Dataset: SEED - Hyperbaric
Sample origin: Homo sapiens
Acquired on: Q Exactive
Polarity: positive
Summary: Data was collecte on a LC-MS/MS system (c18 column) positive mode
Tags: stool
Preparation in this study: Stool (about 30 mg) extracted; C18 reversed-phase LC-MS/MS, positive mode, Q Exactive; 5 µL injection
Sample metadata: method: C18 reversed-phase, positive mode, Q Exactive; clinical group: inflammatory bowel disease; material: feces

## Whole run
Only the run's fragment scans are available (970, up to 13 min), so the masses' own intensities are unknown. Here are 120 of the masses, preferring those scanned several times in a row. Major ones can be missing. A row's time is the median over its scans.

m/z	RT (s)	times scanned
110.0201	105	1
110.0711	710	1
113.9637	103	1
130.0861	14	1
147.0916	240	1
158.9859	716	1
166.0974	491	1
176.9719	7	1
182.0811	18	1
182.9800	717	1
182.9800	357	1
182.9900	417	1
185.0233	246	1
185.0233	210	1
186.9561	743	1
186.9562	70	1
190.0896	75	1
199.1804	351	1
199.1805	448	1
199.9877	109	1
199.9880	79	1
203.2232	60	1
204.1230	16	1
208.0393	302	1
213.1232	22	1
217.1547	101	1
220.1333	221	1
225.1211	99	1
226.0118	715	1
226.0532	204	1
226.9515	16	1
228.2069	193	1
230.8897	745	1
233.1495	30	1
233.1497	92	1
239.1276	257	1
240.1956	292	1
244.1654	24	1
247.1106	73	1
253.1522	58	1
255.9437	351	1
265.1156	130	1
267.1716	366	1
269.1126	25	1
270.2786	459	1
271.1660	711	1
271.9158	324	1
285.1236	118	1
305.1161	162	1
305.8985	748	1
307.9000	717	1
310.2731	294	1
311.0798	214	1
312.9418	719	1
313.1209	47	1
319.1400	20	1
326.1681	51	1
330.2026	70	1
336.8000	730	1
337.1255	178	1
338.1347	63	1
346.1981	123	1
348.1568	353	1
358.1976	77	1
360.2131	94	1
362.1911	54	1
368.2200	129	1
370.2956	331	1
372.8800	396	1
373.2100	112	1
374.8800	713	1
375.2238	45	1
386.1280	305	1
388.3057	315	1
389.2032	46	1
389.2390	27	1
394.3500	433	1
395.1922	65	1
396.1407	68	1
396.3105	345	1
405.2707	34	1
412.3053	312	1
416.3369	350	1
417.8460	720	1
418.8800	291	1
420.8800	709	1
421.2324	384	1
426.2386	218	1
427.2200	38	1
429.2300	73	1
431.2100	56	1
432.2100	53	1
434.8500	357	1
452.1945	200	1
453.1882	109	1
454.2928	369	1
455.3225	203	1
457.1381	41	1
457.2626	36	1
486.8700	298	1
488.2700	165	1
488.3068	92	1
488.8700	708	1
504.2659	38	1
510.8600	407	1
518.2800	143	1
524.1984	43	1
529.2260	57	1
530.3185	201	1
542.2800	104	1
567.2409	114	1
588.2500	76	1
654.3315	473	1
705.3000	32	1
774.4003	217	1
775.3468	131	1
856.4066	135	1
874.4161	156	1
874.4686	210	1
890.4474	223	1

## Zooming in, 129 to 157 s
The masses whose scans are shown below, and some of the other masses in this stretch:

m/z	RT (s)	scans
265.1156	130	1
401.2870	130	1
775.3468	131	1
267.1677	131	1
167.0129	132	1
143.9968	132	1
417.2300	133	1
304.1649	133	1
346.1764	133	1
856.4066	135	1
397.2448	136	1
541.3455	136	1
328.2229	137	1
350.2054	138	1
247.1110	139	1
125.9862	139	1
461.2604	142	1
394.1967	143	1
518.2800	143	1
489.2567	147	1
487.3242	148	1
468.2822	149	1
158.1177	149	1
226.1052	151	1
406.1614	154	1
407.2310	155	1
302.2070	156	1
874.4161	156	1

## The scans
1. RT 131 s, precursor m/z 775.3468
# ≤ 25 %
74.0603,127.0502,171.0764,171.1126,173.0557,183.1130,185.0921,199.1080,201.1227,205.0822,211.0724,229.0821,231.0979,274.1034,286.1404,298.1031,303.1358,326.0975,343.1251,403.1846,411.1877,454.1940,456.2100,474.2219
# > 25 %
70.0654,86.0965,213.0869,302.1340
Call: Likely formula C31H50N8O15 ([M+H]+, ion C31H51N8O15+). (p = 0.80).
Fragment ions: 456.2100: C19H30N5O8+; 403.1846: C17H23N8O4+; 302.1340: C12H20N3O6+; 274.1034: C10H16N3O6+; 229.0821: C9H13N2O5+; 213.0869: C9H13N2O4+; 211.0724: C10H7N6+; 205.0822: C7H13N2O5+; 201.1227: C9H17N2O3+; 185.0921: C8H13N2O3+; 183.1130: C9H15N2O2+; 173.0557: C6H9N2O4+; 171.0764: C7H11N2O3+; 86.0965: C5H12N+; 74.0603: C3H8NO+; 70.0654: C4H8N+

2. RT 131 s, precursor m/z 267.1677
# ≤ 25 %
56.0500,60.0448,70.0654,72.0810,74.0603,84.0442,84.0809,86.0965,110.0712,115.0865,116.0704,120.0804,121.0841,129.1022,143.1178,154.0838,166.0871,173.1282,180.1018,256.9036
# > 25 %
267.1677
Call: Likely formula C12H24N2O3 ([M+Na]+, ion C12H24N2NaO3+). (p = 0.94). Likely class: Carboxylic acids and derivatives.
Chance of each structure for C12H24N2O3 [M+Na]+: Isoleucylisoleucine, CCC(C)C(N)C(=O)NC(C(=O)O)C(C)CC, p=6%; H-Ile-Leu-OH, CCC(C)C(N)C(=O)NC(CC(C)C)C(=O)O, p=4%; Leucylleucine, CC(C)CC(N)C(=O)NC(CC(C)C)C(=O)O, p=4%; none of these, p=86%
Fragment ions: 267.1677: C12H24N2NaO3+ (precursor); 180.1018: C10H14NO2+; 154.0838: C6H13NNaO2+ (C6H11NO lost); 143.1178: C7H15N2O+ (C5H9NaO2 lost); 129.1022: C6H13N2O+ (C6H11NaO2 lost); 120.0804: C8H10N+; 86.0965: C5H12N+ (C7H12NNaO3 lost); 84.0809: C5H10N+ (C7H14NNaO3 lost); 84.0442: C4H6NO+ (C8H18NNaO2 lost); 74.0603: C3H8NO+ (C9H16NNaO2 lost); 72.0810: C4H10N+ (C8H14NNaO3 lost); 70.0654: C4H8N+ (C8H16NNaO3 lost); 60.0448: C2H6NO+

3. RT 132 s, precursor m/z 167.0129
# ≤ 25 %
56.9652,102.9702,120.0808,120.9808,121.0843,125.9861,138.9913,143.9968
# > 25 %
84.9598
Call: Likely inorganic or metal-containing ion. (p = 0.80)

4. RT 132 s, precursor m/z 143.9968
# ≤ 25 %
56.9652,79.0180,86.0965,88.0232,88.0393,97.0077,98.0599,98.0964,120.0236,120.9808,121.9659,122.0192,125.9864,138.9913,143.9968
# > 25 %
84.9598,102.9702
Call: Likely inorganic or metal-containing ion. (p = 0.80)

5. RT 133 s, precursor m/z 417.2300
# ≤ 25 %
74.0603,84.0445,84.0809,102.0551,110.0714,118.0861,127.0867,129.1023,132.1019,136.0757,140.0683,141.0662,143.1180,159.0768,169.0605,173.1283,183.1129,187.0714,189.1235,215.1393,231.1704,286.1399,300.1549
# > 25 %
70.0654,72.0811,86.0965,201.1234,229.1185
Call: Low-mass fragments fit 173.1283 C8H17N2O2+, 169.0605 C7H9N2O3+, 159.0768 C6H11N2O3+, 143.1180 C7H15N2O+, 141.0662 C6H9N2O2+, 136.0757 C8H10NO+, 132.1019 C6H14NO2+, 129.1023 C6H13N2O+, 127.0867 C6H11N2O+, 118.0861 C5H12NO2+, 110.0714 C5H8N3+, 102.0551 C4H8NO2+, 86.0965 C5H12N+, 84.0809 C5H10N+, 84.0445 C4H6NO+, 74.0603 C3H8NO+, 72.0811 C4H10N+, 70.0654 C4H8N+.

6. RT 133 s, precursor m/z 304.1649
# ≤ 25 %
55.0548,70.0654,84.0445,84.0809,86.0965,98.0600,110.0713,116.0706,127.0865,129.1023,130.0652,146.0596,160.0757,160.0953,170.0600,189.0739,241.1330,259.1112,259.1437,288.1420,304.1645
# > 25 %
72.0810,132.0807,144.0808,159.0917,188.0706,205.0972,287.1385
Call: [M+H]+ of C16H21N3O3; probably Val-trp, CC(C)C(N)C(=O)NC(Cc1c[nH]c2ccccc12)C(=O)O or a near isomer. (p = 0.75). Likely class: Carboxylic acids and derivatives.
Fragment ions: 304.1645: C16H22N3O3+ (precursor); 287.1385: C16H19N2O3+ (NH3 lost); 259.1437: C15H19N2O2+ (CH3NO lost); 205.0972: C11H13N2O2+ (C5H9NO lost); 188.0706: C11H10NO2+ (C5H12N2O lost); 170.0600: C11H8NO+ (C5H14N2O2 lost); 159.0917: C10H11N2+ (C6H11NO3 lost); 144.0808: C10H10N+ (C6H12N2O3 lost); 132.0807: C9H10N+ (C7H12N2O3 lost); 130.0652: C9H8N+ (C7H14N2O3 lost); 129.1023: C6H13N2O+ (C10H9NO2 lost); 127.0865: C6H11N2O+ (C10H11NO2 lost); 116.0706: C5H10NO2+ (C11H12N2O lost); 110.0713: C5H8N3+ (C11H14O3 lost); 98.0600: C5H8NO+; 86.0965: C5H12N+; 84.0809: C5H10N+; 72.0810: C4H10N+; 70.0654: C4H8N+

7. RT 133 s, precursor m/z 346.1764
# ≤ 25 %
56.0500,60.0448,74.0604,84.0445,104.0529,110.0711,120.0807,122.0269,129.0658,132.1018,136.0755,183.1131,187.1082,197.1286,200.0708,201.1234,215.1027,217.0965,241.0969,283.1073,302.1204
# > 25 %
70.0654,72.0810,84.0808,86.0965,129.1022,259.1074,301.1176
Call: Candidate ion formulas, none certain: C18H24N3O4+, score 0.48. Low-mass fragments fit 136.0755 C8H10NO+, 132.1018 C6H14NO2+, 129.1022 C6H13N2O+, 129.0658 C5H9N2O2+, 120.0807 C8H10N+, 110.0711 C5H8N3+, 86.0965 C5H12N+, 84.0808 C5H10N+, 84.0445 C4H6NO+, 74.0604 C3H8NO+, 72.0810 C4H10N+, 70.0654 C4H8N+, 60.0448 C2H6NO+, 56.0500 C3H6N+.

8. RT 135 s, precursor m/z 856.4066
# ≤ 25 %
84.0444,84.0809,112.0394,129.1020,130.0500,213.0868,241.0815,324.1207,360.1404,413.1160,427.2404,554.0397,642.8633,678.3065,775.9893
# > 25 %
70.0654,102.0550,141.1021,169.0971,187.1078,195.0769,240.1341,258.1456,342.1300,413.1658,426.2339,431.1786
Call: Best ion formula, uncertain: C36H58N9O15+. (p = 0.66).
Chance of each structure for C36H57N9O15 [M+H]+: CC(=O)NC(CO)C(=O)NC(CCC(=O)O)C(=O)NC(C(=O)NC(C)C(=O)N1CCCC1C(=O)NC(C)C(=O)NC(C)C(=O)N1CCCC1C(=O)NC(C)C(=O)O)C(C)O (in silico), p=12%; none of these, p=88%
Fragment ions: 324.1207: C15H14N7O2+; 241.0815: C10H13N2O5+; 240.1341: C11H18N3O3+; 213.0868: C9H13N2O4+; 195.0769: C9H11N2O3+; 187.1078: C8H15N2O3+; 169.0971: C8H13N2O2+; 141.1021: C7H13N2O+; 130.0500: C5H8NO3+; 129.1020: C6H13N2O+; 112.0394: C5H6NO2+; 102.0550: C4H8NO2+; 84.0809: C5H10N+; 84.0444: C4H6NO+; 70.0654: C4H8N+

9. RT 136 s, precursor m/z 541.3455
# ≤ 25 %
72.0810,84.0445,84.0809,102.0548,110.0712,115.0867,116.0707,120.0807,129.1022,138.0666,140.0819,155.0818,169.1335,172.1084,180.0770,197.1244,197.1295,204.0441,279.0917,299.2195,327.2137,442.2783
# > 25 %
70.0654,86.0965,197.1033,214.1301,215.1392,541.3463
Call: Best ion formula, uncertain: C24H45N8O6+. This ion alone may not settle the call. (p = 0.64).
Fragment ions: 541.3463: C24H45N8O6+ (precursor); 442.2783: C19H36N7O5+ (C5H9NO lost); 327.2137: C14H27N6O3+; 299.2195: C13H27N6O2+; 279.0917: C20H11N2+; 215.1392: C10H19N2O3+; 214.1301: C8H16N5O2+; 197.1295: C10H17N2O2+; 197.1033: C8H13N4O2+; 180.0770: C8H10N3O2+; 172.1084: C7H14N3O2+; 169.1335: C9H17N2O+; 155.0818: C7H11N2O2+; 140.0819: C6H10N3O+; 138.0666: C6H8N3O+; 129.1022: C6H13N2O+; 120.0807: C8H10N+; 116.0707: C5H10NO2+; 115.0867: C5H11N2O+; 110.0712: C5H8N3+; 102.0548: C4H8NO2+; 86.0965: C5H12N+; 84.0809: C5H10N+; 84.0445: C4H6NO+; 72.0810: C4H10N+; 70.0654: C4H8N+

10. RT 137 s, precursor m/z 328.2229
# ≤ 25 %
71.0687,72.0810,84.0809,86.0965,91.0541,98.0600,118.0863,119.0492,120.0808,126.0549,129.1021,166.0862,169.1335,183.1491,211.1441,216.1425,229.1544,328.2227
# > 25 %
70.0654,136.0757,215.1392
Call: [M+H]+ of C16H29N3O4; a weak lead is Ile-Pro-Val, CCC(C)C(N)C(=O)N1CCCC1C(=O)NC(C(=O)O)C(C)C or something close to it. (p = 0.52).
Fragment ions: 328.2227: C16H30N3O4+ (precursor); 215.1392: C10H19N2O3+ (C6H11NO lost); 211.1441: C11H19N2O2+ (C5H11NO2 lost); 183.1491: C10H19N2O+ (C6H11NO3 lost); 136.0757: C8H10NO+ (C8H20N2O3 lost); 86.0965: C5H12N+; 70.0654: C4H8N+

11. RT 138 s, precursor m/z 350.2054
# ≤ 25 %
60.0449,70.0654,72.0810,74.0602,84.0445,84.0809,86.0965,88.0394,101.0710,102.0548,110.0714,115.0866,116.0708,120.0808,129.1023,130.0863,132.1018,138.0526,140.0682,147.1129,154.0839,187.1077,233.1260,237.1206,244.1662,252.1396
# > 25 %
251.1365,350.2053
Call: Comes out with scan 10, and the two masses fit one molecule, C16H29N3O4, as [M+H]+ there and [M+Na]+ here. [M+Na]+ of C16H29N3O4; a weak lead is Ile-Pro-Val, CCC(C)C(N)C(=O)N1CCCC1C(=O)NC(C(=O)O)C(C)C or something close to it. This ion alone may not settle the call. (p = 0.51).
Fragment ions: 350.2053: C16H29N3NaO4+ (precursor); 251.1365: C11H20N2NaO3+ (C5H9NO lost); 244.1662: C11H22N3O3+ (C5H7NaO lost); 237.1206: C10H18N2NaO3+ (C6H11NO lost); 233.1260: C11H18N2NaO2+ (C5H11NO2 lost); 187.1077: C8H15N2O3+ (C8H14NNaO lost); 154.0839: C6H13NNaO2+ (C10H16N2O2 lost); 140.0682: C5H11NNaO2+; 138.0526: C5H9NNaO2+; 129.1023: C6H13N2O+; 120.0808: C8H10N+; 116.0708: C5H10NO2+; 115.0866: C5H11N2O+; 110.0714: C5H8N3+; 102.0548: C4H8NO2+; 101.0710: C4H9N2O+; 88.0394: C3H6NO2+; 86.0965: C5H12N+; 84.0809: C5H10N+; 84.0445: C4H6NO+; 72.0810: C4H10N+; 70.0654: C4H8N+

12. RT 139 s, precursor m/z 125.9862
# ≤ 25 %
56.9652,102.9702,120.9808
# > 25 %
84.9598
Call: Probably not a sample metabolite as such: calcium adduct ion, CaC3H4NO2+. (p = 0.65)

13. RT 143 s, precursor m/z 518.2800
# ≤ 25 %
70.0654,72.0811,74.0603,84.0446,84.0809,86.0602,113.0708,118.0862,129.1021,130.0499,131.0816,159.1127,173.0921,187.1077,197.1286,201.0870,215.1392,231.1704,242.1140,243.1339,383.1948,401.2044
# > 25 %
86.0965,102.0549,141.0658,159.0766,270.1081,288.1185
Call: Best ion formula, uncertain: C22H40N5O9+. This scan alone may not settle the call. (p = 0.73).
Fragment ions: 288.1185: C11H18N3O6+; 270.1081: C11H16N3O5+; 243.1339: C11H19N2O4+; 242.1140: C10H16N3O4+; 231.1704: C11H23N2O3+; 215.1392: C10H19N2O3+; 201.0870: C8H13N2O4+; 197.1286: C10H17N2O2+; 187.1077: C8H15N2O3+; 173.0921: C7H13N2O3+; 159.1127: C7H15N2O2+; 159.0766: C6H11N2O3+; 141.0658: C6H9N2O2+; 131.0816: C5H11N2O2+; 130.0499: C5H8NO3+; 129.1021: C6H13N2O+; 118.0862: C5H12NO2+; 113.0708: C5H9N2O+; 102.0549: C4H8NO2+; 86.0965: C5H12N+; 86.0602: C4H8NO+; 84.0809: C5H10N+; 84.0446: C4H6NO+; 74.0603: C3H8NO+; 72.0811: C4H10N+; 70.0654: C4H8N+

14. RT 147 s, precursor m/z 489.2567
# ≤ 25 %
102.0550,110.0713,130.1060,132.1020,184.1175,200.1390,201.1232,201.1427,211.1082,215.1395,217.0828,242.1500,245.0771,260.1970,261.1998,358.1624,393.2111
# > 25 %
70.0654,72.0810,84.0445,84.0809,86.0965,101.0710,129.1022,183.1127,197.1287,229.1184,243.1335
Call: Best ion formula, uncertain: C21H37N4O9+. This scan alone may not settle the call. (p = 0.66).
Fragment ions: 393.2111: C18H33O9+ (C3H4N4 lost); 260.1970: C12H26N3O3+; 245.0771: C9H13N2O6+; 243.1335: C11H19N2O4+; 242.1500: C11H20N3O3+; 229.1184: C10H17N2O4+; 217.0828: C8H13N2O5+; 215.1395: C10H19N2O3+; 211.1082: C10H15N2O3+; 201.1232: C9H17N2O3+; 200.1390: C9H18N3O2+; 197.1287: C10H17N2O2+; 183.1127: C9H15N2O2+; 132.1020: C6H14NO2+; 129.1022: C6H13N2O+; 110.0713: C5H8N3+; 102.0550: C4H8NO2+; 101.0710: C4H9N2O+; 86.0965: C5H12N+; 84.0809: C5H10N+; 84.0445: C4H6NO+; 72.0810: C4H10N+; 70.0654: C4H8N+

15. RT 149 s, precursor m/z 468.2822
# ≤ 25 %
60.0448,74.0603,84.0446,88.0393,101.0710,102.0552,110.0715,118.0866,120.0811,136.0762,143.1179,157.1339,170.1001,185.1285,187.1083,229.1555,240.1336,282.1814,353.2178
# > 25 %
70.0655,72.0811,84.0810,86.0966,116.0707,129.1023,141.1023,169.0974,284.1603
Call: Low-mass fragments fit 169.0974 C8H13N2O2+, 157.1339 C8H17N2O+, 141.1023 C7H13N2O+, 136.0762 C8H10NO+, 129.1023 C6H13N2O+, 120.0811 C8H10N+, 116.0707 C5H10NO2+, 110.0715 C5H8N3+, 102.0552 C4H8NO2+, 101.0710 C4H9N2O+, 86.0966 C5H12N+, 84.0810 C5H10N+, 84.0446 C4H6NO+, 74.0603 C3H8NO+, 72.0811 C4H10N+, 70.0655 C4H8N+, 60.0448 C2H6NO+.

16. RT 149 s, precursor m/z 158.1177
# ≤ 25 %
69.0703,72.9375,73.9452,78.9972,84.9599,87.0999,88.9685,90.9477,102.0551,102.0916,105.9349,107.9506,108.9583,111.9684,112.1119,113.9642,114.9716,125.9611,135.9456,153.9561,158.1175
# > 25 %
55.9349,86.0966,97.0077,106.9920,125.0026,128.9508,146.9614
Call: The ion is C8H16NO2+. May be an in-source fragment. Some main peaks are unassigned, so the spectrum may be mixed.

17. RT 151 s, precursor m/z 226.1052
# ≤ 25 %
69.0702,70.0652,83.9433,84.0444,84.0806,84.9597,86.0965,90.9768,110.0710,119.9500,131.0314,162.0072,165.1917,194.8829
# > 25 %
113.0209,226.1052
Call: Best ion formula, uncertain: C9H17NNaO4+. (p = 0.68).
Fragment ions: 226.1052: C9H17NNaO4+ (precursor); 131.0314: C3H8NaO4+ (C6H9N lost); 113.0209: C3H6NaO3+ (C6H11NO lost); 86.0965: C5H12N+ (C4H5NaO4 lost); 84.0806: C5H10N+ (C4H7NaO4 lost); 84.0444: C4H6NO+ (C5H11NaO3 lost); 70.0652: C4H8N+ (C5H9NaO4 lost); 69.0702: C5H9+ (C4H8NNaO4 lost)

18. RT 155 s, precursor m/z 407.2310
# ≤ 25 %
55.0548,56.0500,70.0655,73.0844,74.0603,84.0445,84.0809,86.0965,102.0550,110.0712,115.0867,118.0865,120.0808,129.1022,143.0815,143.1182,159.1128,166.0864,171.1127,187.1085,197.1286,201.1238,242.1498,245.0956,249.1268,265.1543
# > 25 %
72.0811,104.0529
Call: Low-mass fragments fit 166.0864 C9H12NO2+, 143.1182 C7H15N2O+, 143.0815 C6H11N2O2+, 129.1022 C6H13N2O+, 120.0808 C8H10N+, 115.0867 C5H11N2O+, 110.0712 C5H8N3+, 86.0965 C5H12N+, 84.0809 C5H10N+, 84.0445 C4H6NO+, 72.0811 C4H10N+, 70.0655 C4H8N+, 56.0500 C3H6N+.

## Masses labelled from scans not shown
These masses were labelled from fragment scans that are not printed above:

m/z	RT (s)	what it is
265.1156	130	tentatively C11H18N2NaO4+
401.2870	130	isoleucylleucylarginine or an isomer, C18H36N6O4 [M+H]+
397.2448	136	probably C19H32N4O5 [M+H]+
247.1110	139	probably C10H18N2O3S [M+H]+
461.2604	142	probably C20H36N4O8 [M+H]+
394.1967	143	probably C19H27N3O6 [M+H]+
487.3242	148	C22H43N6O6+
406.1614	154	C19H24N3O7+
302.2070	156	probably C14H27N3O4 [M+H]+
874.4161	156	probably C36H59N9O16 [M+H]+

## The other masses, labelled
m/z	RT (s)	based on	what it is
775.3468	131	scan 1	probably C31H50N8O15 [M+H]+
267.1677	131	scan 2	probably C12H24N2O3 [M+Na]+
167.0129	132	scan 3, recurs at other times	probably an inorganic or metal-containing ion (perhaps background, or a peak's tail)
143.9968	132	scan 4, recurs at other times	probably an inorganic or metal-containing ion (perhaps background, or a peak's tail)
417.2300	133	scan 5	unlabelled
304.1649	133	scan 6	likely Val-trp or an isomer, C16H21N3O3 [M+H]+
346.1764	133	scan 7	unlabelled
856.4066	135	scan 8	tentatively C36H58N9O15+
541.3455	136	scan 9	tentatively C24H45N8O6+
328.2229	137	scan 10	tentatively Ile-Pro-Val or an isomer, C16H29N3O4 [M+H]+
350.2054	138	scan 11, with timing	probably [M+Na]+ of the molecule that gives 328.2229 (tentatively Ile-Pro-Val or an isomer)
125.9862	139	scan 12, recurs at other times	probably a calcium adduct ion (perhaps background, or a peak's tail)
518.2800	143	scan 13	tentatively C22H40N5O9+
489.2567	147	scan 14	tentatively C21H37N4O9+
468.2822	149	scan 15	unlabelled
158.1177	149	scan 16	probably C8H16NO2+ (the spectrum may be mixed)
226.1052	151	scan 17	tentatively C9H17NNaO4+
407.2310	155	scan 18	unlabelled

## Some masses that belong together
- At 137 s, 2 masses probably come from one molecule, tentatively Ile-Pro-Val or an isomer (C16H29N3O4): 328.2229 [M+H]+ and 350.2054 [M+Na]+.